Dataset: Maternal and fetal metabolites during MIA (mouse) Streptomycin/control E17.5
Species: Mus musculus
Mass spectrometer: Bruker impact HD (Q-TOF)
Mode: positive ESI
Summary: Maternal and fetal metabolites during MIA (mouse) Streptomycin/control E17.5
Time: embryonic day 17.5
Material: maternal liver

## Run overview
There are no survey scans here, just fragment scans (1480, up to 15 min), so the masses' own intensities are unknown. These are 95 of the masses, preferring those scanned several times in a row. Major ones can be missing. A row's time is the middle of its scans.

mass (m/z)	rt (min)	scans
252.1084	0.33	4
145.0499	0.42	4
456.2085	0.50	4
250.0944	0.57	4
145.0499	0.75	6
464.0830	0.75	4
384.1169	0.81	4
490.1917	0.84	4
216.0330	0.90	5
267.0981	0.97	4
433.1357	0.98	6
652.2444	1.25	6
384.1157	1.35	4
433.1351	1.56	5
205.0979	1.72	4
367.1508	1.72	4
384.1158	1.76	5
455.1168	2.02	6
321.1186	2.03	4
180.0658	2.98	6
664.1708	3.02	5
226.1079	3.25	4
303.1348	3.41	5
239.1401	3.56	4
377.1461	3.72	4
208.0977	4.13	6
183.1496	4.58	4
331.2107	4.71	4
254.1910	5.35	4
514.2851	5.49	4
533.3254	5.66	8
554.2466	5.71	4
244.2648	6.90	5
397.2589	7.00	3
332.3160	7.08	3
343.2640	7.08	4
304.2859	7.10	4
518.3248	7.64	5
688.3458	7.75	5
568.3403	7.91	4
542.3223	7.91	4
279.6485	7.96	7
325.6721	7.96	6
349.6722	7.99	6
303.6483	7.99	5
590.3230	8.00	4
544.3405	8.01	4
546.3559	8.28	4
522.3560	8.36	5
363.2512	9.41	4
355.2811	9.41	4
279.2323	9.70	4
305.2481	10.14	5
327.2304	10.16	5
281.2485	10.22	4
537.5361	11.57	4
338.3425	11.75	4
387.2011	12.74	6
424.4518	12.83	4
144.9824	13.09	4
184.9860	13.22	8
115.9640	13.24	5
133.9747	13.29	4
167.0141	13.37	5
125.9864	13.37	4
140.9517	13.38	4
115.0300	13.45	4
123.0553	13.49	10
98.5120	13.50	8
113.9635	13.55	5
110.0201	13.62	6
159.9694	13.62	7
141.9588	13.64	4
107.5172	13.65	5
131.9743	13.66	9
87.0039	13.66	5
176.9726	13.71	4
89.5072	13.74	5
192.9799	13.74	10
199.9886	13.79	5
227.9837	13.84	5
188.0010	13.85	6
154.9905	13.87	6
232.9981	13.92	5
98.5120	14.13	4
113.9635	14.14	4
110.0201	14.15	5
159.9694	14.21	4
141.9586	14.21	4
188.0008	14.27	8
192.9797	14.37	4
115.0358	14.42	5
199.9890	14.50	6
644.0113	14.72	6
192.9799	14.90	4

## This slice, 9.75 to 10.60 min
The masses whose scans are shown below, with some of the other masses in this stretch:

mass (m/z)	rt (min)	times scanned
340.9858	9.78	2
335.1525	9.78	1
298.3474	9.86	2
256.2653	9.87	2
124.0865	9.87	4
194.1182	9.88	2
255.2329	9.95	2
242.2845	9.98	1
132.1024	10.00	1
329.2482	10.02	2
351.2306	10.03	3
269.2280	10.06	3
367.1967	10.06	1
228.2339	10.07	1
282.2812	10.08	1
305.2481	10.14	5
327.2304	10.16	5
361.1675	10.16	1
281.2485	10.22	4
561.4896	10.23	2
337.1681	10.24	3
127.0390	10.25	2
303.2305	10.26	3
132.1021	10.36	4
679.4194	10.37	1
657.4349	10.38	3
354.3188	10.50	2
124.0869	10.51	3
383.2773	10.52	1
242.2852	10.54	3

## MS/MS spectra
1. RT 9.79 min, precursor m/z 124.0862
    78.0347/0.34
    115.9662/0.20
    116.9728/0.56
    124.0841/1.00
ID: Ion formula C6H10N3+; adduct and structure open. A better scan would help confirm this.

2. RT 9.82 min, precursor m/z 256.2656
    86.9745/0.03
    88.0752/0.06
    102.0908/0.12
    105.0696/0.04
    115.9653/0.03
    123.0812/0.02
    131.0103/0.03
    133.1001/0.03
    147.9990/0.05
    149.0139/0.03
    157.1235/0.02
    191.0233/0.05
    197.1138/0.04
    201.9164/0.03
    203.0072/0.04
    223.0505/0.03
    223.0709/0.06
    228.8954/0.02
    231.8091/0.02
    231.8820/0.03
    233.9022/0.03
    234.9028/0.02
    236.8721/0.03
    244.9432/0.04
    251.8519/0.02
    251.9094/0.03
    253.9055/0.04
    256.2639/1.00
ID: Best ion formula, uncertain: C16H34NO+. The call may need more than this one scan.

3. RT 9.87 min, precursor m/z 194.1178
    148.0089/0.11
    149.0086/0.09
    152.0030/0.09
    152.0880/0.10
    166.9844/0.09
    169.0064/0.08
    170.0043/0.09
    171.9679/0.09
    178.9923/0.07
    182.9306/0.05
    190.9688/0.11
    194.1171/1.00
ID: Best ion formula, uncertain: C11H16NO2+.

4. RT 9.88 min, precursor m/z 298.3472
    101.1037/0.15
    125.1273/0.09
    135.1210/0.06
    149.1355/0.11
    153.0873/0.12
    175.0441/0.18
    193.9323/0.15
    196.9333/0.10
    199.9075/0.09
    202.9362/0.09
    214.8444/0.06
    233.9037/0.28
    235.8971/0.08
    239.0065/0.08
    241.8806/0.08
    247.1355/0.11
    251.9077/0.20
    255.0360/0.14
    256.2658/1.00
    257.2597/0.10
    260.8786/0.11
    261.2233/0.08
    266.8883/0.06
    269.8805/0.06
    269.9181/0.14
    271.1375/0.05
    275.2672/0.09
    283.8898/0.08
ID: Best ion formula, uncertain: C20H44N+. Much of the strong signal is not assigned to this ion.

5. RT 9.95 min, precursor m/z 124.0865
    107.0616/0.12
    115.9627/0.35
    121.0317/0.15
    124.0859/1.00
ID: Ion formula C6H10N3+; adduct and structure open. A better scan would help confirm this.

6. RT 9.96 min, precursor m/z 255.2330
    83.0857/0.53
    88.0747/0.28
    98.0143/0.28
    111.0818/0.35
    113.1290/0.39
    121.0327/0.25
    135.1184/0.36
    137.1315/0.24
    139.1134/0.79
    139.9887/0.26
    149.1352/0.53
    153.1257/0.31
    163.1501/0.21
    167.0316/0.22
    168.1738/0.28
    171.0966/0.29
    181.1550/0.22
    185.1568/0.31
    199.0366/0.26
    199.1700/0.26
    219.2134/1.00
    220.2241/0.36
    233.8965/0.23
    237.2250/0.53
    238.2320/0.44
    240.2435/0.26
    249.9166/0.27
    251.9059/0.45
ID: Best ion formula, uncertain: C16H31O2+. Much of the strong signal is not assigned to this ion.

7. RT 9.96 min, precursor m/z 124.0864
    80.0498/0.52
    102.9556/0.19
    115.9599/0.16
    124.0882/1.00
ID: Likely formula C6H9N3 ([M+H]+, ion C6H10N3+).
Annotated peaks: 80.0498 = C5H6N+ loss of CH4N2 | 124.0882 = C6H10N3+ (precursor)

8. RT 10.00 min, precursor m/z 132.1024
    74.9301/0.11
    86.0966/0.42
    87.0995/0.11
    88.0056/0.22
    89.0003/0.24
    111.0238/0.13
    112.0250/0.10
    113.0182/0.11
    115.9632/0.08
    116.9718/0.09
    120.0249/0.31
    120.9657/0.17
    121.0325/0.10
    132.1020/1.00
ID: Likely formula C6H13NO2 ([M+H]+, ion C6H14NO2+).

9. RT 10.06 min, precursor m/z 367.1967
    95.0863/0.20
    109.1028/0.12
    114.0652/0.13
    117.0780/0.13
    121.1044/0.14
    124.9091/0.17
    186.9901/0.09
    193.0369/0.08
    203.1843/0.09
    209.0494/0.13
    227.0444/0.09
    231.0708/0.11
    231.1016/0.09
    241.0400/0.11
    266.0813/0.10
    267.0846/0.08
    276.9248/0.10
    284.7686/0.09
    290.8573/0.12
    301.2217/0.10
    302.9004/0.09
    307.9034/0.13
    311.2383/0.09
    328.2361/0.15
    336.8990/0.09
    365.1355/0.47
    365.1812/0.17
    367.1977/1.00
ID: Small ions: 114.0652 C4H8N3O+, 109.1028 C8H13+, 95.0863 C7H11+. No confident formula. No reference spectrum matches.

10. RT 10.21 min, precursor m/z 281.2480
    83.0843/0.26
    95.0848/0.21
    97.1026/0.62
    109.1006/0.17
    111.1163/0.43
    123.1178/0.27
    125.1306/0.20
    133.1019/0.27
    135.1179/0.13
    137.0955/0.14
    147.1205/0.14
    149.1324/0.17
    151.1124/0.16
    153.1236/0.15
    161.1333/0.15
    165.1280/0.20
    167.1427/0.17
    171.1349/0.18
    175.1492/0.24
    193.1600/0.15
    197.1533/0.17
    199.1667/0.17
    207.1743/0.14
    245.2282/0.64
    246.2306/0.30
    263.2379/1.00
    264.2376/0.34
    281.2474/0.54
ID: Ion formula C18H33O2+; adduct and structure open. Likely class: Fatty Acyls.
Annotated peaks: 95.0848 = C7H11+ loss of C11H22O2 | 97.1026 = C7H13+ loss of C11H20O2 | 109.1006 = C8H13+ loss of C10H20O2 | 111.1163 = C8H15+ loss of C10H18O2 | 123.1178 = C9H15+ loss of C9H18O2 | 133.1019 = C10H13+ | 135.1179 = C10H15+ loss of C8H18O2 | 137.0955 = C9H13O+ loss of C9H20O | 149.1324 = C11H17+ loss of C7H16O2 | 151.1124 = C10H15O+ loss of C8H18O | 165.1280 = C11H17O+ loss of C7H16O | 167.1427 = C11H19O+ loss of C7H14O | 193.1600 = C13H21O+ loss of C5H12O | 197.1533 = C12H21O2+ loss of C6H12 | 207.1743 = C14H23O+ loss of C4H10O | 245.2282 = C18H29+ loss of 2 H2O | 263.2379 = C18H31O+ loss of H2O | 281.2474 = C18H33O2+ (precursor)

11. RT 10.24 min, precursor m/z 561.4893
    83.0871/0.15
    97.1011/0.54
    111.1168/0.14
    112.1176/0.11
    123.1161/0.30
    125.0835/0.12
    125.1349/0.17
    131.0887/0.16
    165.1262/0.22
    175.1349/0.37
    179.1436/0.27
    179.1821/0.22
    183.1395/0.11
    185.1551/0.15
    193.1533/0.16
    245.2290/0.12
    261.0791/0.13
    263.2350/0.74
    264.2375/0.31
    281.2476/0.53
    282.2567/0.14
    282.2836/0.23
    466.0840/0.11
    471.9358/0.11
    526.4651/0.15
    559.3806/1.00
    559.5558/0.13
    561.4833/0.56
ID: Possibly a dimer of the ion at 281.2476. Small ions: 111.1168 C8H15+, 97.1011 C7H13+. No confident formula. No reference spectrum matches.

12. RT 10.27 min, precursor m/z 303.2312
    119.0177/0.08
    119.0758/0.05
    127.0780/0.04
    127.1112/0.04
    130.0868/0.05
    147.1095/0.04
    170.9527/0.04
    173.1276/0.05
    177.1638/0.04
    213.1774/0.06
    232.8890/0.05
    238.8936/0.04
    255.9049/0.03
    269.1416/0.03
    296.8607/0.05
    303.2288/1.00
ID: Ion formula C18H32NaO2+; adduct and structure open. Another ion of the same compound would help confirm this.

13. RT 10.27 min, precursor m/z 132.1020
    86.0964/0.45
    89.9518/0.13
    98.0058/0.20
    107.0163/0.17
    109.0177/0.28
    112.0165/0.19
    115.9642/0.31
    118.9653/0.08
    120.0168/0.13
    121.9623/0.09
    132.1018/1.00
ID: Likely formula C6H13NO2 ([M+H]+, ion C6H14NO2+).

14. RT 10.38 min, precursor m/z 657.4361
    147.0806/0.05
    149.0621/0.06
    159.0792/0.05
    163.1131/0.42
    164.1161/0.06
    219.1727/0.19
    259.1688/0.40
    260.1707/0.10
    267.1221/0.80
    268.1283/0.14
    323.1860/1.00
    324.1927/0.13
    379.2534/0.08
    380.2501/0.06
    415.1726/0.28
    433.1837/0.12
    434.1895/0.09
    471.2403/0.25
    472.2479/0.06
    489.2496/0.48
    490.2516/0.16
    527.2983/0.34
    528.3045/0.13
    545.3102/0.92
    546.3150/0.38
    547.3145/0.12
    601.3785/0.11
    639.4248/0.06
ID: [M+H]+ of C39H60O8; a weak lead is CC(C)(C)c1cc(CCC(=O)OCC(CO)(CO)COC(=O)CCc2cc(C(C)(C)C)c(O)c(C(C)(C)C)c2)cc(C(C)(C)C)c1O or something close to it. Likely class: Benzene and substituted derivatives.
Annotated peaks: 147.0806 = C10H11O+ | 163.1131 = C11H15O+ | 259.1688 = C17H23O2+ | 267.1221 = C14H19O5+ | 323.1860 = C18H27O5+ | 433.1837 = C23H29O8+ | 471.2403 = C27H35O7+ loss of C12H26O | 489.2496 = C27H37O8+ loss of C12H24 | 527.2983 = C31H43O7+ loss of C8H18O | 545.3102 = C31H45O8+ loss of C8H16 | 601.3785 = C35H53O8+ loss of C4H8 | 639.4248 = C39H59O7+ loss of H2O
Possible structures for C39H60O8 [M+H]+ (probability): 0.36 CC(C)(C)c1cc(CCC(=O)OCC(CO)(CO)COC(=O)CCc2cc(C(C)(C)C)c(O)c(C(C)(C)C)c2)cc(C(C)(C)C)c1O | 0.04 CC(C)(C)c1cc(CCC(=O)OCC(C)(COC(=O)CCc2cc(C(C)(C)C)c(O)c(C(C)(C)C)c2)C(O)O)cc(C(C)(C)C)c1O | 0.60 something else

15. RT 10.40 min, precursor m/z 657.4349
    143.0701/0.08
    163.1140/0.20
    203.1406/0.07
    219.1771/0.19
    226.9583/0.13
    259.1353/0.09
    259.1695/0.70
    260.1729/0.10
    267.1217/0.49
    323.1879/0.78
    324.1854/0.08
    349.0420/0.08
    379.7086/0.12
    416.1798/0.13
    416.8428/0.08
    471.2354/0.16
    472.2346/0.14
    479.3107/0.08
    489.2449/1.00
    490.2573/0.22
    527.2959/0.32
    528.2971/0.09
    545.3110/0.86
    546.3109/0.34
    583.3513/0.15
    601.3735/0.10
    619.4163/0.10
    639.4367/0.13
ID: Best ion formula, uncertain: C39H61O8+. Likely class: Benzene and substituted derivatives. A better scan would help confirm this.
Annotated peaks: 143.0701 = C7H11O3+ | 259.1353 = C16H19O3+ | 259.1695 = C17H23O2+ | 267.1217 = C14H19O5+ | 323.1879 = C18H27O5+ | 471.2354 = C27H35O7+ loss of C12H26O | 545.3110 = C31H45O8+ loss of C8H16 | 601.3735 = C35H53O8+ loss of C4H8

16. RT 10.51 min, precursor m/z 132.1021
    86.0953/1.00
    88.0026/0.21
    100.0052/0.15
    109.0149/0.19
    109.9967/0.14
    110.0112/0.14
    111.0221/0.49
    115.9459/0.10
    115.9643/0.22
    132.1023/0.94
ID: Likely formula C6H13NO2 ([M+H]+, ion C6H14NO2+).

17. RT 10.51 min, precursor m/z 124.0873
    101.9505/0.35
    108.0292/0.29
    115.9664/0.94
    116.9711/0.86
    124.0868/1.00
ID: Best ion formula, uncertain: C6H10N3+.

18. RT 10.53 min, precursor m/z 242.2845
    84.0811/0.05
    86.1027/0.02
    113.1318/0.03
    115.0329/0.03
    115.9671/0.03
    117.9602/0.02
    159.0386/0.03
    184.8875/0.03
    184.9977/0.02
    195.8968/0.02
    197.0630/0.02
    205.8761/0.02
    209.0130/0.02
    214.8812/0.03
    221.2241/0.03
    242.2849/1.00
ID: Ion formula C16H36N+; adduct and structure open.

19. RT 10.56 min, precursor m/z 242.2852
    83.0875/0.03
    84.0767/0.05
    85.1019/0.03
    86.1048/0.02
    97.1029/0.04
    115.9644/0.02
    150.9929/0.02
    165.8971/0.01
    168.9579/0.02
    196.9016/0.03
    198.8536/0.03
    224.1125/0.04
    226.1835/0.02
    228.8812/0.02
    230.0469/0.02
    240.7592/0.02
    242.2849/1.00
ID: Best ion formula, uncertain: C16H36N+.

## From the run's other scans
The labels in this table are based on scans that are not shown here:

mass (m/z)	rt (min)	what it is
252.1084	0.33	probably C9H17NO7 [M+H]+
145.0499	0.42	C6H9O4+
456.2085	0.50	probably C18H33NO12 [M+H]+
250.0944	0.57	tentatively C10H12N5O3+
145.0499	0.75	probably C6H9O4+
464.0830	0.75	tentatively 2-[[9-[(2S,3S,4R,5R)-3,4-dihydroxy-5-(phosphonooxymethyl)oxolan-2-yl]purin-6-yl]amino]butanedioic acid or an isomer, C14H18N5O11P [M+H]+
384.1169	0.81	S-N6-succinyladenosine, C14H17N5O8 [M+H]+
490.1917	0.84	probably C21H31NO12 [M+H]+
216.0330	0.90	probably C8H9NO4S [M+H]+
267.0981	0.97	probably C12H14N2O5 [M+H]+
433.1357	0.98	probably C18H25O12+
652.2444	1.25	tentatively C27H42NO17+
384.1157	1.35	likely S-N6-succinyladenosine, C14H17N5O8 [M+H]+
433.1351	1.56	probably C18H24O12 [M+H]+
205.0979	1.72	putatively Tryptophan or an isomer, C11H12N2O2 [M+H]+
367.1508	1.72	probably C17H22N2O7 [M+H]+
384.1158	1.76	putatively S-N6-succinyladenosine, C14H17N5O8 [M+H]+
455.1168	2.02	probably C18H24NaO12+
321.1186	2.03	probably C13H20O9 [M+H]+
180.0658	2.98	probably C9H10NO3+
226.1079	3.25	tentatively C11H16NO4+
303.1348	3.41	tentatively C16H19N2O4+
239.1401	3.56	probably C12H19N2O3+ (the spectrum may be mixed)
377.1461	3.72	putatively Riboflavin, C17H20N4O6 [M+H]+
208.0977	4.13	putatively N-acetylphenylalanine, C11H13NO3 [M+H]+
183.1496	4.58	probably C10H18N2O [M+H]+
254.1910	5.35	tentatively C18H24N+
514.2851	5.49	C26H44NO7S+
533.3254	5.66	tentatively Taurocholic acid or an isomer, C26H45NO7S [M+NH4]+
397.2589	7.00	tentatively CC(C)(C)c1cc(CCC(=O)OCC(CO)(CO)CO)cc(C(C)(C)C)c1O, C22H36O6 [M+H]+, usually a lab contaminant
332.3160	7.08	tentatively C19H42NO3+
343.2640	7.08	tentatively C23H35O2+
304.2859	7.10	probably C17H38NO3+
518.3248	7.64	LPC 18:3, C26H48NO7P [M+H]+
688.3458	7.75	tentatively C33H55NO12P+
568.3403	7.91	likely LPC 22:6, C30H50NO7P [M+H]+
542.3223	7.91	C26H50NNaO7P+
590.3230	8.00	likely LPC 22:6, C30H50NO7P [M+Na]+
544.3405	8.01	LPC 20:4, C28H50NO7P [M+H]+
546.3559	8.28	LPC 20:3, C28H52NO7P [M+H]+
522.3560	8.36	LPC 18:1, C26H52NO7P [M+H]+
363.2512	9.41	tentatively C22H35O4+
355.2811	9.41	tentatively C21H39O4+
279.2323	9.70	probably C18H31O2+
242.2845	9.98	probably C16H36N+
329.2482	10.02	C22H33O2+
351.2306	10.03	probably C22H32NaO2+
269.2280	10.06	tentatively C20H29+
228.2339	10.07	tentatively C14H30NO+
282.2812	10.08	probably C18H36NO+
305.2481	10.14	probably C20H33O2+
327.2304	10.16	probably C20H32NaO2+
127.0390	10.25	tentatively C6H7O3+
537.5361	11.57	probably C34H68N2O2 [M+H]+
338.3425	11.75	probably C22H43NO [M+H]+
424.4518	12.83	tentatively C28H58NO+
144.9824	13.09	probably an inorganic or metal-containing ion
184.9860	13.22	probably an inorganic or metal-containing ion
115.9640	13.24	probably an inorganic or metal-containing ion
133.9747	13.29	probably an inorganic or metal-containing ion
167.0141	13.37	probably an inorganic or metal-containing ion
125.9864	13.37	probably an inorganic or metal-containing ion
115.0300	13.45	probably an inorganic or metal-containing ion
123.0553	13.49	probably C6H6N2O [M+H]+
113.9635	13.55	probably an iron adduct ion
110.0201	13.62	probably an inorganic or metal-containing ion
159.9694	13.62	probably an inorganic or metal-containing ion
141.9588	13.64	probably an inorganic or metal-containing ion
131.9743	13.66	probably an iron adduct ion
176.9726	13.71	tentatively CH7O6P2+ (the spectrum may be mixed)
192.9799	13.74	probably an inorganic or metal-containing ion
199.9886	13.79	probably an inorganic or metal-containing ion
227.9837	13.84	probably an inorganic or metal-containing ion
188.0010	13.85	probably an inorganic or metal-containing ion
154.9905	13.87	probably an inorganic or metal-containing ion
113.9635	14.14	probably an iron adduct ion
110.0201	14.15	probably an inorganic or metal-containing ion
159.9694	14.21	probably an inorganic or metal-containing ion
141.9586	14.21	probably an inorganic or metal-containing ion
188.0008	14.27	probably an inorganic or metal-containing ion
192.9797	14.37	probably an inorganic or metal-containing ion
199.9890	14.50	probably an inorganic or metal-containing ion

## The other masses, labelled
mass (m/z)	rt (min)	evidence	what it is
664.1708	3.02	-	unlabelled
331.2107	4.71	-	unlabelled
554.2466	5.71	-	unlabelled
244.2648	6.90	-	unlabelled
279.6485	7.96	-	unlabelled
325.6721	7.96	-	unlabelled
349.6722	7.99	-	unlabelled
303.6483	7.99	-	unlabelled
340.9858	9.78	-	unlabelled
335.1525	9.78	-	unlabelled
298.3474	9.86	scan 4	tentatively C20H44N+ (the spectrum may be mixed)
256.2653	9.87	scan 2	tentatively C16H34NO+
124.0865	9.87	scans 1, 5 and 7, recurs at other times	probably C6H9N3 [M+H]+ (perhaps background, or a peak's tail)
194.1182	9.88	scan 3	tentatively C11H16NO2+
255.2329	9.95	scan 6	tentatively C16H31O2+ (the spectrum may be mixed)
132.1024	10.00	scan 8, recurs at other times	probably C6H13NO2 [M+H]+ (perhaps background, or a peak's tail)
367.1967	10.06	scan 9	unlabelled
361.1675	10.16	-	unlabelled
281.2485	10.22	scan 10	C18H33O2+
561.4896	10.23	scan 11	unlabelled
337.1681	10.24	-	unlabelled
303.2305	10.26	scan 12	probably C18H32NaO2+
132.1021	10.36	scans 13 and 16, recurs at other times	probably C6H13NO2 [M+H]+ (perhaps background, or a peak's tail)
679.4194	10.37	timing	probably [M+Na]+ of the molecule that gives 657.4349 (C39H60O8), usually a lab contaminant
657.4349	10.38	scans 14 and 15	tentatively CC(C)(C)c1cc(CCC(=O)OCC(CO)(CO)COC(=O)CCc2cc(C(C)(C)C)c(O)c(C(C)(C)C)c2)cc(C(C)(C)C)c1O or an isomer, C39H60O8 [M+H]+, usually a lab contaminant
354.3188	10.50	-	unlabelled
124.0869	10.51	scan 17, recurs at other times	tentatively C6H10N3+ (perhaps background, or a peak's tail)
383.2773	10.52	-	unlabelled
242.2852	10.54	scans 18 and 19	probably C16H36N+
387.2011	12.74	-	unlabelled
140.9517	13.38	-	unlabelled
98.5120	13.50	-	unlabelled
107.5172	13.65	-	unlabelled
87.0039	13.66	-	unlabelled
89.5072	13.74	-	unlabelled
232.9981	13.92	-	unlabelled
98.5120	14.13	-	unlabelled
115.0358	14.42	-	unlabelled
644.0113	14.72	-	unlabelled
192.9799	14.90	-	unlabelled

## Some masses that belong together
- At 10.38 min, 2 masses probably come from one molecule, tentatively CC(C)(C)c1cc(CCC(=O)OCC(CO)(CO)COC(=O)CCc2cc(C(C)(C)C)c(O)c(C(C)(C)C)c2)cc(C(C)(C)C)c1O or an isomer (C39H60O8), usually a lab contaminant: 657.4349 [M+H]+ and 679.4194 [M+Na]+.